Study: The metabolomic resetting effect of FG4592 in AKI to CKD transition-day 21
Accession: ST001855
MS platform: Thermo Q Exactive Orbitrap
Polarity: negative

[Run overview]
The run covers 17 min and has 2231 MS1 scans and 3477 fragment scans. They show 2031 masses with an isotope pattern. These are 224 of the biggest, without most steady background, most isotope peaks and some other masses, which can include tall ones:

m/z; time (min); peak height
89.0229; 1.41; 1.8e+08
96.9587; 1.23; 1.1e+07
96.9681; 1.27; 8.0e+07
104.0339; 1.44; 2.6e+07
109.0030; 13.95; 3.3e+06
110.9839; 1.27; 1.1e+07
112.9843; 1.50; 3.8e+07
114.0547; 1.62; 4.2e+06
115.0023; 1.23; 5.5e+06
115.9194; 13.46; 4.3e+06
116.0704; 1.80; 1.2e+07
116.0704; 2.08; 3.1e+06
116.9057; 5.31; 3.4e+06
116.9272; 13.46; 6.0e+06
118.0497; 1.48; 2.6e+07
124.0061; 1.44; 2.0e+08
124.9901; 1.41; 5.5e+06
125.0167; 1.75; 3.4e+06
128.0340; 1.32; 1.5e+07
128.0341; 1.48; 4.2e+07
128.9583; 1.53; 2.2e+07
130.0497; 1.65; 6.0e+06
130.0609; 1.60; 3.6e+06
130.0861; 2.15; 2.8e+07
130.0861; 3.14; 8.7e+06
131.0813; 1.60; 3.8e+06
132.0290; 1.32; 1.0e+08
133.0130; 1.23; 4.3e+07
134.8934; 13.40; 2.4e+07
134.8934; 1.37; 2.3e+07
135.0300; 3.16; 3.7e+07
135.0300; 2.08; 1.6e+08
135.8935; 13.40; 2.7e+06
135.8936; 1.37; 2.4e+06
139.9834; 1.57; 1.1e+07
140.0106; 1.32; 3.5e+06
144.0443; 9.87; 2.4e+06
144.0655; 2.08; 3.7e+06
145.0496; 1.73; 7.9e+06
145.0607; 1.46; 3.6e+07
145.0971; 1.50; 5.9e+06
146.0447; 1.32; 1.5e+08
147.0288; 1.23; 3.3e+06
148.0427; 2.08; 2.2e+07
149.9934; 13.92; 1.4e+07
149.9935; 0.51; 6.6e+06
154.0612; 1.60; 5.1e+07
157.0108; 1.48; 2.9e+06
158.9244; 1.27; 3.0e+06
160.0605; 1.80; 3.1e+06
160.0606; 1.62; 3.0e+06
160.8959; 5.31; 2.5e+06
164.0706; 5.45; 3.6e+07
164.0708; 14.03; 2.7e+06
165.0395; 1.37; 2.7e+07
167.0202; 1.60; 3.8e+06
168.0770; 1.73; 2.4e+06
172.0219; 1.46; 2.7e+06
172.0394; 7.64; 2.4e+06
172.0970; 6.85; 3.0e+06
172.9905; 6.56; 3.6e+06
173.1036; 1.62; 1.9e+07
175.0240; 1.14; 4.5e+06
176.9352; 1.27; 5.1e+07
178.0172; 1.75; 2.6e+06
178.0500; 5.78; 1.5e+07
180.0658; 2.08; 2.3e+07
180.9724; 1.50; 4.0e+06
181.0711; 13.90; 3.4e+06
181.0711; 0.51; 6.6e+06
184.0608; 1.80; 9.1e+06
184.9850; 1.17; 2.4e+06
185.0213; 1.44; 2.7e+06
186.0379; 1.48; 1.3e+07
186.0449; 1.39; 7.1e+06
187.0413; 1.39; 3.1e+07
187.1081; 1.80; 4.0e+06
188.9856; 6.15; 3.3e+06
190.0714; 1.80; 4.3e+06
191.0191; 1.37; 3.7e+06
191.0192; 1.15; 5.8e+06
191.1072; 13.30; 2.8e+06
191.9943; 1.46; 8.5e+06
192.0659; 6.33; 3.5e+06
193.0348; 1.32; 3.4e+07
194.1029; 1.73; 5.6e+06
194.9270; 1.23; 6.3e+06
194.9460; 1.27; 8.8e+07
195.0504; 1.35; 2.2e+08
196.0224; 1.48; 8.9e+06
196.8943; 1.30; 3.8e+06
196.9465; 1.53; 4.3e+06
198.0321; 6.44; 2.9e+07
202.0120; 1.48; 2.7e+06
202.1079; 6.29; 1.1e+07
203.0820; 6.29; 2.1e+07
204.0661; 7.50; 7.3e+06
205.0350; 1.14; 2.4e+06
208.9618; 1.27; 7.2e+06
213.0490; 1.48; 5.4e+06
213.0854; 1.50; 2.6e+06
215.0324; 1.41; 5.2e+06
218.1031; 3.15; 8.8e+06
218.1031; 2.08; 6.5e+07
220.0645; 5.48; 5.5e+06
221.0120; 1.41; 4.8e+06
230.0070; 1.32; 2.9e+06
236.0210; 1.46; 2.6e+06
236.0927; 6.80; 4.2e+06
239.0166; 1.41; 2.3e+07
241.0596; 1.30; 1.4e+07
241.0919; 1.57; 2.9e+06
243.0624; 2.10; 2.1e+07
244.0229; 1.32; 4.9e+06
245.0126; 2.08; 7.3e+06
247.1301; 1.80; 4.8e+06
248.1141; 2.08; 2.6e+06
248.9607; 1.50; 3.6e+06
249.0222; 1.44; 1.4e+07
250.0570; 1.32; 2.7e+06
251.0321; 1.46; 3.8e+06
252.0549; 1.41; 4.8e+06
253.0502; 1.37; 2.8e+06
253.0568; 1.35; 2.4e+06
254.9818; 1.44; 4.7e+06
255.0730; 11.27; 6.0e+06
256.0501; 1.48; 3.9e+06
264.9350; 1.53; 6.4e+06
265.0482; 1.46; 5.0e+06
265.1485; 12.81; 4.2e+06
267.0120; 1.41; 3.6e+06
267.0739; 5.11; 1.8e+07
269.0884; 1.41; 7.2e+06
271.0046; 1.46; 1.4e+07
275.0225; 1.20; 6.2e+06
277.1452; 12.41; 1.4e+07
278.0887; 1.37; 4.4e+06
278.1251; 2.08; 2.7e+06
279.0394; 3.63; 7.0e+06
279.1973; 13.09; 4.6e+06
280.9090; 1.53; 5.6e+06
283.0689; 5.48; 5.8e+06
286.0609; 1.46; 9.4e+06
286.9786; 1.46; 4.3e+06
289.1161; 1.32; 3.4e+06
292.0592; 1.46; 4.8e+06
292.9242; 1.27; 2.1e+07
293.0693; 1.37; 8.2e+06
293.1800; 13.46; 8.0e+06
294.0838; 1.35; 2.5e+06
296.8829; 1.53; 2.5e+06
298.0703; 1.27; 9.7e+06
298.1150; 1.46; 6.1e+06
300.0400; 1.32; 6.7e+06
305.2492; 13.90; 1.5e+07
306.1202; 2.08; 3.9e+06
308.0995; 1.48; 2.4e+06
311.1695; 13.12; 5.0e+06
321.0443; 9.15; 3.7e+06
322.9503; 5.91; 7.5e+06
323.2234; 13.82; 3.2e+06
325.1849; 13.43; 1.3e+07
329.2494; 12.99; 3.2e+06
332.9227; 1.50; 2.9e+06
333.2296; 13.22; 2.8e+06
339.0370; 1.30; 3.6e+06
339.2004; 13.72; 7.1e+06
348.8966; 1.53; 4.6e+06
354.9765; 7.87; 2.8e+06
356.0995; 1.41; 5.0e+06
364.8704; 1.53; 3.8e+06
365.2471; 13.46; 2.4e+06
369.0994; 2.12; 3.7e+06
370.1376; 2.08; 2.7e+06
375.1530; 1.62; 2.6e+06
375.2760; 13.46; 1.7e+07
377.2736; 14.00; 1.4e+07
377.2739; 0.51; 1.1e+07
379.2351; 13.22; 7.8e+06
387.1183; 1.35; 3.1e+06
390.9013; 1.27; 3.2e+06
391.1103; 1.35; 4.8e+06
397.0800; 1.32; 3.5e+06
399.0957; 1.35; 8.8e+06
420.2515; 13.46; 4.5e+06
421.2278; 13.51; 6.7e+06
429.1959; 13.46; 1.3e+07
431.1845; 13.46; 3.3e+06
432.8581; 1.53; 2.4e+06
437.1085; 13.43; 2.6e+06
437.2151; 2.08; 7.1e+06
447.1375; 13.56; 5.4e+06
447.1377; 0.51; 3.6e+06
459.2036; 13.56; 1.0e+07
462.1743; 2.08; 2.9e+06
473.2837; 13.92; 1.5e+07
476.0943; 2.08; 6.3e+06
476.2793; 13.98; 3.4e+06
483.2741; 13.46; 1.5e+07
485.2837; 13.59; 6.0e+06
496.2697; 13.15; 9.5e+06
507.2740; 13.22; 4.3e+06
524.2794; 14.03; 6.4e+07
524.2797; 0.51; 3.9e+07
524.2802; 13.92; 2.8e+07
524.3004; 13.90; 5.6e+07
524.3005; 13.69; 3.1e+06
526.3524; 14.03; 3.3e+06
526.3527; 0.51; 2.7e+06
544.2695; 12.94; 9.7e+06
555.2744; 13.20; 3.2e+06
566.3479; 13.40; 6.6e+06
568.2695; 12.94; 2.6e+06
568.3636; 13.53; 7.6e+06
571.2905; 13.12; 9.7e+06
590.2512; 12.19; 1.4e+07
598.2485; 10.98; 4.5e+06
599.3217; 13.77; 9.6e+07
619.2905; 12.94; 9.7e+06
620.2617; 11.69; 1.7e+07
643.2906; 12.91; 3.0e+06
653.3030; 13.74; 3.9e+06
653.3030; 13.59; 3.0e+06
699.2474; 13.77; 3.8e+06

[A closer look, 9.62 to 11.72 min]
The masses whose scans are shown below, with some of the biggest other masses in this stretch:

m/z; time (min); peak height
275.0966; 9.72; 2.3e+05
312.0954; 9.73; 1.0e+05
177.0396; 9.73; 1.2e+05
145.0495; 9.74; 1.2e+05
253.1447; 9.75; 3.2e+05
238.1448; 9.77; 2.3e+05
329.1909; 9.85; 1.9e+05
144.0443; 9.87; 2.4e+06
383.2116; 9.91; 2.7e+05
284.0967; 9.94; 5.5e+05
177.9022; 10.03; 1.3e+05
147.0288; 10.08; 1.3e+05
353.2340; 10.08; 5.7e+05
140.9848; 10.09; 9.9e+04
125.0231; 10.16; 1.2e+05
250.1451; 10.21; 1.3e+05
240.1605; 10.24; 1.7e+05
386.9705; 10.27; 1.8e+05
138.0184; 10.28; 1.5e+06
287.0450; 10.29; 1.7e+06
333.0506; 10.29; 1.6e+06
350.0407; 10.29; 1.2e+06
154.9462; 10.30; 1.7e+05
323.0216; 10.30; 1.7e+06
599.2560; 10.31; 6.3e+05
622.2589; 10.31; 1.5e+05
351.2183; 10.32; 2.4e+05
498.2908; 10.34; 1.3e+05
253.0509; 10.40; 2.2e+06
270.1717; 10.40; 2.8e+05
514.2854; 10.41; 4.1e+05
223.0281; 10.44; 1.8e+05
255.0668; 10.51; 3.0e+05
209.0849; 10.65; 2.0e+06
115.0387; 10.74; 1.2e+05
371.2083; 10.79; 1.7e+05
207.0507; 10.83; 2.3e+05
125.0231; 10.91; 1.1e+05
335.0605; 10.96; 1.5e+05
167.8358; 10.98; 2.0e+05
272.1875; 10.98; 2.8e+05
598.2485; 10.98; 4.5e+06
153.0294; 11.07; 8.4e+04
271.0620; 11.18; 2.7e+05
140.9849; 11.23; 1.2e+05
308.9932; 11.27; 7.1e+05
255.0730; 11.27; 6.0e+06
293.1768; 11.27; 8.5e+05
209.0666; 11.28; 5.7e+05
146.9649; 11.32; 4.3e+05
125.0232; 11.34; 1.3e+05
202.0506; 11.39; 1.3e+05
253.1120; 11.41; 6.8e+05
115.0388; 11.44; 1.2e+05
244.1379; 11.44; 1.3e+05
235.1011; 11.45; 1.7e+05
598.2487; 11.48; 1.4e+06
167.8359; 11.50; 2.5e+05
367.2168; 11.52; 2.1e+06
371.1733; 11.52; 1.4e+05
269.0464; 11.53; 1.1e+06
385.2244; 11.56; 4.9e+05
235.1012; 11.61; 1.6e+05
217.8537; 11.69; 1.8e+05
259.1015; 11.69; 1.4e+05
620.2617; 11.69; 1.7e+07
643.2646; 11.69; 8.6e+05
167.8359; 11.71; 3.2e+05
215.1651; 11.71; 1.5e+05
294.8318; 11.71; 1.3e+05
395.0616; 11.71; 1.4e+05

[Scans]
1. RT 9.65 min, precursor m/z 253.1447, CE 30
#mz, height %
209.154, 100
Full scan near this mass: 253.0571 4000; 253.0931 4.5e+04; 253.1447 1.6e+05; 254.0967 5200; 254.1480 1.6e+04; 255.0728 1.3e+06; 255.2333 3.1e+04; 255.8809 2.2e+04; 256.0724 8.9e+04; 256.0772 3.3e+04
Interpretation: Ion formula probably C14H21O4-.
Candidates for C14H22O4 [M-H]-, with the chance of each: C=C1C(=O)OC(CCCCCCCC)C1C(=O)O (34%) | not listed (66%)
Fragment ions: 209.154 = C13H21O2- loss of CO2

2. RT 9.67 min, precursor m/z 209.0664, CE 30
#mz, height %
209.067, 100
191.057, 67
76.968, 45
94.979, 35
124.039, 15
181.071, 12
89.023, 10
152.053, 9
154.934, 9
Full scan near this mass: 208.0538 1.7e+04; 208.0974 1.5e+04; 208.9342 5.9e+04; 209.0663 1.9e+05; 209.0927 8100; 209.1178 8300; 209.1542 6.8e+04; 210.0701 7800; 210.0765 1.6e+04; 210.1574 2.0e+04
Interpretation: Losses from the precursor: CO to 181.071. Small ions: 89.023 C3H5O3-.

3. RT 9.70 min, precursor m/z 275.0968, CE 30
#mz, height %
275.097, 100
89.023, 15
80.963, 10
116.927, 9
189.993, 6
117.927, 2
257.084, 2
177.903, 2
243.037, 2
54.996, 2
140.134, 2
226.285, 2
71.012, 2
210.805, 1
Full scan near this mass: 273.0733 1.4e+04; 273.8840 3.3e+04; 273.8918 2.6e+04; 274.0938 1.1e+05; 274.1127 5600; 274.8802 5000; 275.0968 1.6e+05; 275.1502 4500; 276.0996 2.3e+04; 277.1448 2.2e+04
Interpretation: Losses from the precursor: H2O to 257.084. Small ions: 89.023 C3H5O3-, 71.012 C3H3O2-.

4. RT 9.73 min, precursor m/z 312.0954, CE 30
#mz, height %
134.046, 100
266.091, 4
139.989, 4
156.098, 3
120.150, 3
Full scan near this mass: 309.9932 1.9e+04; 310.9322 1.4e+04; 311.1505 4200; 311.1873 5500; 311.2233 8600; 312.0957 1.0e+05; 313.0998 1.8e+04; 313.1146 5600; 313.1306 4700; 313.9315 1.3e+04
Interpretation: Ion formula probably C11H14N5O6-.

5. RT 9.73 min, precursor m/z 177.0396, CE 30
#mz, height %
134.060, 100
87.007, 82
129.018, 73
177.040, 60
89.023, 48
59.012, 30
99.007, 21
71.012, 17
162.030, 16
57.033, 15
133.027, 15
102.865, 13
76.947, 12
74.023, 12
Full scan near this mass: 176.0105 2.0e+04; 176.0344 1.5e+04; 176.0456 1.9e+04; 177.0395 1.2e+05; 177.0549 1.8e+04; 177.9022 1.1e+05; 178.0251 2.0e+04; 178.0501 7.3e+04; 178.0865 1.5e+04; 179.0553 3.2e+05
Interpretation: Composition C6H9O6-; not identified further.
Fragment ions: 57.033 = C3H5O- | 59.012 = C2H3O2- | 71.012 = C3H3O2- | 87.007 = C3H3O3- loss of C3H6O3 | 89.023 = C3H5O3- loss of C3H4O3 | 99.007 = C4H3O3- loss of C2H6O3 | 129.018 = C5H5O4- loss of CH4O2 | 177.040 = precursor

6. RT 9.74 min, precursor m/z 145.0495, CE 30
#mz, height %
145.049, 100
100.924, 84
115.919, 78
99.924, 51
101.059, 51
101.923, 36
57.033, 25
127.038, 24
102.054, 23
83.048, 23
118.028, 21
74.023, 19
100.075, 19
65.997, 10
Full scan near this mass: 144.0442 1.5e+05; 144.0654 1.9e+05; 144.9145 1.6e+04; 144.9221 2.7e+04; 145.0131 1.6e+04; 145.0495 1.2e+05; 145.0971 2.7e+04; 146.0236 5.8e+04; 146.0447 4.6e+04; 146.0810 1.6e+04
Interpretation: Losses from the precursor: H2O to 127.038, CO2 to 101.059. Small ions: 57.033 C3H5O-.

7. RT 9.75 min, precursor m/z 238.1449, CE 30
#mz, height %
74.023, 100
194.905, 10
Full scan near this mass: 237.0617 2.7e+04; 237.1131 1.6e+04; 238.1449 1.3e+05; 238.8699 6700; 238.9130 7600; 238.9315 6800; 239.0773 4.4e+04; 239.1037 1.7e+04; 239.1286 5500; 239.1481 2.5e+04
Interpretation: Ranked ion formulas (unconfirmed): C13H20NO3- 0.67. The first would be C13H21NO3 as [M-H]-. Small ions: 74.023 C2H4NO2-.

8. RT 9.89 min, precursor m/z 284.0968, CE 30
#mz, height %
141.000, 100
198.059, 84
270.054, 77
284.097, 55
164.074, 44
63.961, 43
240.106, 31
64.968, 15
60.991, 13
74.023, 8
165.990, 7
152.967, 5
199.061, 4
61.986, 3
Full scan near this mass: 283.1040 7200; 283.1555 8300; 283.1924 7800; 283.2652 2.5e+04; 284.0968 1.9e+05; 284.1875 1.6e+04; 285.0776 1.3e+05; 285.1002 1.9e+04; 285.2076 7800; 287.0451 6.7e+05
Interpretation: Losses from the precursor: CO2 to 240.106. Small ions: 74.023 C2H4NO2-.

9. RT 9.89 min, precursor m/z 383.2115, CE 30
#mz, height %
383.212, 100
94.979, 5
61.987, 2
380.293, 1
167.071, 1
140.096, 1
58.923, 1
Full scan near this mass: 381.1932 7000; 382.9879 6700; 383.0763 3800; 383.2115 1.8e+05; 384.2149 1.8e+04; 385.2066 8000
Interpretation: Ranked ion formulas (unconfirmed): C18H31N4O3S- 0.10.

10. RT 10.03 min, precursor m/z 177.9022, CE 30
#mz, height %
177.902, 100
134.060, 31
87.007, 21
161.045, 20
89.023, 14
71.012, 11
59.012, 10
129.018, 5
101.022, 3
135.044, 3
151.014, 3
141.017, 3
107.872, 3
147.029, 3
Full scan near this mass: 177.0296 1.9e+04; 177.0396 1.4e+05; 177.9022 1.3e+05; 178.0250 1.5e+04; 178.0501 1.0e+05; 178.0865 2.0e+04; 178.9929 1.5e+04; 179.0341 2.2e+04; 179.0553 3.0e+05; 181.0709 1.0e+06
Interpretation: No confident match or formula. The spectrum may be mixed.

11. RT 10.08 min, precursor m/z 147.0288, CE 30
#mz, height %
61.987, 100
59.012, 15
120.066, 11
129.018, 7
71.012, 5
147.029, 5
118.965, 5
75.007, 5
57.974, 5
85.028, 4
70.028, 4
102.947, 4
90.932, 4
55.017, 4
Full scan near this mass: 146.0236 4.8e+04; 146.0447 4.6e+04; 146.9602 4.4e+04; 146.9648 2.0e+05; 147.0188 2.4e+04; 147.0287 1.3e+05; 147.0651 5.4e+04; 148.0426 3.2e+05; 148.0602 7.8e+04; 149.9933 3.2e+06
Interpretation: Ion formula probably C5H7O5-. This ion alone may not settle the call. Much of the strong signal is not assigned to this ion. The spectrum may be mixed.

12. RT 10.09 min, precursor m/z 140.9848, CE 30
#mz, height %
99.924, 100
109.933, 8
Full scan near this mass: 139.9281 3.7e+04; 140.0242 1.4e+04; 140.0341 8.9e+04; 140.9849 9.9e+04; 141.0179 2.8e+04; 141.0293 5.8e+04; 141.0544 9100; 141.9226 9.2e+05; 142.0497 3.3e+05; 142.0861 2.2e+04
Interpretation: Likely inorganic or metal-containing ion. The spectrum may be mixed.

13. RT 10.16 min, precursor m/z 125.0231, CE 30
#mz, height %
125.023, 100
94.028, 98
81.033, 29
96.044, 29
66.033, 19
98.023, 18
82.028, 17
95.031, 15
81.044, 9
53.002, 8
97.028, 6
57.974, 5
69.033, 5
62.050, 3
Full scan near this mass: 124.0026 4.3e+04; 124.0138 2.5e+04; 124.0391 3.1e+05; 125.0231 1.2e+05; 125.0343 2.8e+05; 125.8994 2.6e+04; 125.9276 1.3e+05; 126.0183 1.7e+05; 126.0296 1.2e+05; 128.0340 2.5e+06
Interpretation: Likely formula C6H6O3 ([M-H]-, ion C6H5O3-). The spectrum may be mixed.

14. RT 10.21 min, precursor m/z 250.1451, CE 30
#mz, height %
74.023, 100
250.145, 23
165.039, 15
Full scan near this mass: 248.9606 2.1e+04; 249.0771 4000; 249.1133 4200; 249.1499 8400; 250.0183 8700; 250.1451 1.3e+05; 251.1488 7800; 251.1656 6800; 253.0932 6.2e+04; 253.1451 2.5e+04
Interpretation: Ranked ion formulas (unconfirmed): C14H20NO3- 0.73. The first would be C14H21NO3 as [M-H]-. Small ions: 74.023 C2H4NO2-.

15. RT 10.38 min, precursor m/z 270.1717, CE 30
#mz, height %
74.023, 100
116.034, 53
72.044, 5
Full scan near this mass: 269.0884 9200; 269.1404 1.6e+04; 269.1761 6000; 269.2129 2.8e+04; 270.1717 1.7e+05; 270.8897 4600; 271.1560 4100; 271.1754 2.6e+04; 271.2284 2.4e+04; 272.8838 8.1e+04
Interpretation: Ranked ion formulas (unconfirmed): C14H24NO4- 0.88. The first would be C14H25NO4 as [M-H]-. If C14H24NO4-: fragment formulas: 116.034 C4H6NO3-, 74.023 C2H4NO2-, 72.044 C3H6NO-.

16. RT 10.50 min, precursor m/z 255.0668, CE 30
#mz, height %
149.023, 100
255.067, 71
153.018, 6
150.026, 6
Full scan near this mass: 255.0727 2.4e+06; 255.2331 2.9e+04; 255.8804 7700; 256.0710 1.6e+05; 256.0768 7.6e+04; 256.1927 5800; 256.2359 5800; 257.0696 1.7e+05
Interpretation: Unknown. The spectrum may be mixed.

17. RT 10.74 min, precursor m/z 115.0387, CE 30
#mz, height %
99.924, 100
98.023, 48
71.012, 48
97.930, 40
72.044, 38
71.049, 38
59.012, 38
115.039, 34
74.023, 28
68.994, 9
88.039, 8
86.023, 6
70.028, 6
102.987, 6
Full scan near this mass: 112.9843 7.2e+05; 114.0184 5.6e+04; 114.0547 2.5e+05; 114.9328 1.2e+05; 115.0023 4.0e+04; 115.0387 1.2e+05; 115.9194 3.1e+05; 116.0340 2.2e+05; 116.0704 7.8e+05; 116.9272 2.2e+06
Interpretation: Losses from the precursor: CO2 to 71.049. Small ions: 86.023 C3H4NO2-, 74.023 C2H4NO2-, 71.012 C3H3O2-, 70.028 C3H4NO-, 59.012 C2H3O2-. The spectrum may be mixed.

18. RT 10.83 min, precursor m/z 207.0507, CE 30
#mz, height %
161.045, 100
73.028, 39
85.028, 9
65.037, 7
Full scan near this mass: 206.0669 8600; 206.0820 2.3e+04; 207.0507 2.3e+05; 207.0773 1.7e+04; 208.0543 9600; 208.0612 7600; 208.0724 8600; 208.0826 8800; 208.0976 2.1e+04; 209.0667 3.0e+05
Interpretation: Ion formula probably C7H11O7-.
Fragment ions: 73.028 = C3H5O2- | 85.028 = C4H5O2- | 161.045 = C6H9O5- loss of CH2O2

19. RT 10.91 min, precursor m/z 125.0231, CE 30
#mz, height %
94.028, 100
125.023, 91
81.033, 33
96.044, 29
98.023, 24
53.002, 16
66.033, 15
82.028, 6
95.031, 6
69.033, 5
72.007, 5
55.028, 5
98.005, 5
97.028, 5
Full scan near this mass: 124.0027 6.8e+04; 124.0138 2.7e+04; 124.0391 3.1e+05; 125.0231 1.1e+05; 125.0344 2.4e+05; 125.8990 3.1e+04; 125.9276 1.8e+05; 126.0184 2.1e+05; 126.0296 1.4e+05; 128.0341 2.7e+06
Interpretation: Likely formula C6H6O3 ([M-H]-, ion C6H5O3-). The spectrum may be mixed.

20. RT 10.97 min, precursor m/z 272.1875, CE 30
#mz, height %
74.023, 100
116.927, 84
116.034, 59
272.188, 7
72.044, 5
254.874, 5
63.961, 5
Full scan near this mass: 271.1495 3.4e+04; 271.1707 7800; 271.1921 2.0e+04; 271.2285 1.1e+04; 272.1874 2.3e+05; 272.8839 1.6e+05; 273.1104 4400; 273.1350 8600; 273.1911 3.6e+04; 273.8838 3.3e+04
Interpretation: Small ions: 116.034 C4H6NO3-, 74.023 C2H4NO2-, 72.044 C3H6NO-.

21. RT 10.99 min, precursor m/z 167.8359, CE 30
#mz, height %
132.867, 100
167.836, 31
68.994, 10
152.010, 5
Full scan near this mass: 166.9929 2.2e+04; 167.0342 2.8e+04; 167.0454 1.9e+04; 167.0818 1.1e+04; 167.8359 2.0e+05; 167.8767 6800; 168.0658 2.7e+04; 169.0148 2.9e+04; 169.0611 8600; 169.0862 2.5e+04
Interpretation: Likely inorganic or metal-containing ion.

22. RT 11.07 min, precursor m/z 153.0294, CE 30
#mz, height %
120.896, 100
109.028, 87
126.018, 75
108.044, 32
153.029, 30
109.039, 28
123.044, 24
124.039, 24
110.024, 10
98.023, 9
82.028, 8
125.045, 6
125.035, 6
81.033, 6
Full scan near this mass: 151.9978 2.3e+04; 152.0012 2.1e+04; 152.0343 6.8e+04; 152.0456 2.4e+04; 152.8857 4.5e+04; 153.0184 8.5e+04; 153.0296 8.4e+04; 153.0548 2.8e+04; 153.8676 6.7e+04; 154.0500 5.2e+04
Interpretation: Losses from the precursor: HCN to 126.018. The spectrum may be mixed.

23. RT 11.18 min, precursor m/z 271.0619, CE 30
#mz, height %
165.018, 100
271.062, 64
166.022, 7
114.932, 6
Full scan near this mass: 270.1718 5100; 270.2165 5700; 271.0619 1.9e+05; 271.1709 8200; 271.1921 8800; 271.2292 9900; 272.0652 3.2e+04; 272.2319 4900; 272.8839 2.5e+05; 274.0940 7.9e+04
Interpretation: Ranked ion formulas (unconfirmed): C15H11O5- 0.34.

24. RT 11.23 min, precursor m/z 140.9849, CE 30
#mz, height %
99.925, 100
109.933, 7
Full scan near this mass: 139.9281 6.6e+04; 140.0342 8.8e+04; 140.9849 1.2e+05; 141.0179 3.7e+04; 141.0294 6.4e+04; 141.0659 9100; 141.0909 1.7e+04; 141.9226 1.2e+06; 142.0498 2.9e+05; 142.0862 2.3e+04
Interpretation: Likely inorganic or metal-containing ion. The spectrum may be mixed.

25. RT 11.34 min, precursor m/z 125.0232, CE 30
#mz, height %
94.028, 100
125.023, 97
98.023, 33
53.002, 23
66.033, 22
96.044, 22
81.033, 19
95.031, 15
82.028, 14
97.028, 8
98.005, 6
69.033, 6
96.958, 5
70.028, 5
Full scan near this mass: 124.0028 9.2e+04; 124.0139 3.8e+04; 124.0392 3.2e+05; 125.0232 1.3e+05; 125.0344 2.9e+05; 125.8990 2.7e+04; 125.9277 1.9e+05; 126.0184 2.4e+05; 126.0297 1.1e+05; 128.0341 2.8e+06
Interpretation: Likely formula C6H6O3 ([M-H]-, ion C6H5O3-). The spectrum may be mixed.

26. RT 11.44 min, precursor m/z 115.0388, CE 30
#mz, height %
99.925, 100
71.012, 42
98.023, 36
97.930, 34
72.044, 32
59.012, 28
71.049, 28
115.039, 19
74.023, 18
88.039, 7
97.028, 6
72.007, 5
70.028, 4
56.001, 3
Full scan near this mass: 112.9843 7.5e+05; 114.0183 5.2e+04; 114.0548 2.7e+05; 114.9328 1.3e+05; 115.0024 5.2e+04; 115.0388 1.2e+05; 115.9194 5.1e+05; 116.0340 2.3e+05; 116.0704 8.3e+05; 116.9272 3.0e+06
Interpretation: Small ions: 74.023 C2H4NO2-, 72.007 C2H2NO2-, 71.012 C3H3O2-, 59.012 C2H3O2-. The spectrum may be mixed.

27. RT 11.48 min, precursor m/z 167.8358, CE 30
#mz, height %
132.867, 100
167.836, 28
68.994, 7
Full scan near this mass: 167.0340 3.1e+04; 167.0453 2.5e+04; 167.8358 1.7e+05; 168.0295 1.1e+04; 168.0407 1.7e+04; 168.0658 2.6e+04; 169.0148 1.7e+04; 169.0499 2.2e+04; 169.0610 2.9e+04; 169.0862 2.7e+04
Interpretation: Likely inorganic or metal-containing ion.

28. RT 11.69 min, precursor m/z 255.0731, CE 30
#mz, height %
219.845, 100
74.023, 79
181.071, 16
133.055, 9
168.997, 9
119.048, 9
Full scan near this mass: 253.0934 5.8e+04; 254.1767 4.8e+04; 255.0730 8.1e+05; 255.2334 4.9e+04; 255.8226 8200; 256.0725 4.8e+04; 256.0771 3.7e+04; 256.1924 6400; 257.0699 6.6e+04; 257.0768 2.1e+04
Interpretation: Losses from the precursor: C2H2O3 to 181.071. Small ions: 74.023 C2H4NO2-.

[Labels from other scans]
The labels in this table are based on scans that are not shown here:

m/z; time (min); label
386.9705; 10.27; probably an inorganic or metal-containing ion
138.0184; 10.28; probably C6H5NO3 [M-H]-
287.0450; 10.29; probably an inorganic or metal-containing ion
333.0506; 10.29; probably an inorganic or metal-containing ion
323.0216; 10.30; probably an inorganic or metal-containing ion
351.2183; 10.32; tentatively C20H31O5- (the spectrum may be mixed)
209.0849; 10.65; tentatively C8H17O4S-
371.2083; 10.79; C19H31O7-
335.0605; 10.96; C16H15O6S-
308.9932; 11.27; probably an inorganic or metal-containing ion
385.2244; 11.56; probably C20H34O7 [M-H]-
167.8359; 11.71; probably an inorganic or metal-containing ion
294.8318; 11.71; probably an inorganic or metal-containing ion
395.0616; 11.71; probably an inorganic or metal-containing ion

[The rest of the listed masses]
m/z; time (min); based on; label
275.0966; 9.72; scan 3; unlabelled
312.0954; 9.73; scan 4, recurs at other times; tentatively C11H14N5O6- (perhaps background, or a peak's tail)
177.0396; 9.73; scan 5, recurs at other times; C6H9O6- (perhaps background, or a peak's tail)
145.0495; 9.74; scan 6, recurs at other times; unlabelled (perhaps background, or a peak's tail)
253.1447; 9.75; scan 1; tentatively C14H21O4-
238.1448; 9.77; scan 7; unlabelled
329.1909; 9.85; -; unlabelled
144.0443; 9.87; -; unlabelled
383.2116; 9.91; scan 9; unlabelled
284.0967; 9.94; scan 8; unlabelled
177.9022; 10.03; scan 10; unlabelled
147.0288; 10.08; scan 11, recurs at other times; tentatively C5H7O5- (the spectrum may be mixed) (perhaps background, or a peak's tail)
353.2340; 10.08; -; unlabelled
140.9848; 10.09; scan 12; probably an inorganic or metal-containing ion
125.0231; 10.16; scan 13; probably C6H6O3 [M-H]- (the spectrum may be mixed)
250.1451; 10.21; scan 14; unlabelled
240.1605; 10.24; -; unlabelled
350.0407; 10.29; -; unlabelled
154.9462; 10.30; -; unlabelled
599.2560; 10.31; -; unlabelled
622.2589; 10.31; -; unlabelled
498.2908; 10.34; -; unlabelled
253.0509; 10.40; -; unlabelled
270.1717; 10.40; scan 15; unlabelled
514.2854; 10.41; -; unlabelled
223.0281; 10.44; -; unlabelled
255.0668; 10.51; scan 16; unlabelled
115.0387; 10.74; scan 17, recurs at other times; unlabelled (perhaps background, or a peak's tail)
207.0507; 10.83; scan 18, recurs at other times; tentatively C7H11O7- (perhaps background, or a peak's tail)
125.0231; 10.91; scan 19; probably C6H6O3 [M-H]- (the spectrum may be mixed)
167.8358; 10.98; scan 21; probably an inorganic or metal-containing ion
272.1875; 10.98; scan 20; unlabelled
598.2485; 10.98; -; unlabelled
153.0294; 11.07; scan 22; unlabelled
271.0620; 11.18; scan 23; unlabelled
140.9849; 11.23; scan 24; probably an inorganic or metal-containing ion
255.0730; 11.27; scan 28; unlabelled
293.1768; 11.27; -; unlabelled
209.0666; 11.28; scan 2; unlabelled
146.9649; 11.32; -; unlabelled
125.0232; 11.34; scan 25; probably C6H6O3 [M-H]- (the spectrum may be mixed)
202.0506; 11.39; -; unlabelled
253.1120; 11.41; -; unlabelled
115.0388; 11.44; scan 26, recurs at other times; unlabelled (perhaps background, or a peak's tail)
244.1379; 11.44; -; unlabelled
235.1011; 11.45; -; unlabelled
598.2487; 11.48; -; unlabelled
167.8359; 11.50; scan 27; probably an inorganic or metal-containing ion
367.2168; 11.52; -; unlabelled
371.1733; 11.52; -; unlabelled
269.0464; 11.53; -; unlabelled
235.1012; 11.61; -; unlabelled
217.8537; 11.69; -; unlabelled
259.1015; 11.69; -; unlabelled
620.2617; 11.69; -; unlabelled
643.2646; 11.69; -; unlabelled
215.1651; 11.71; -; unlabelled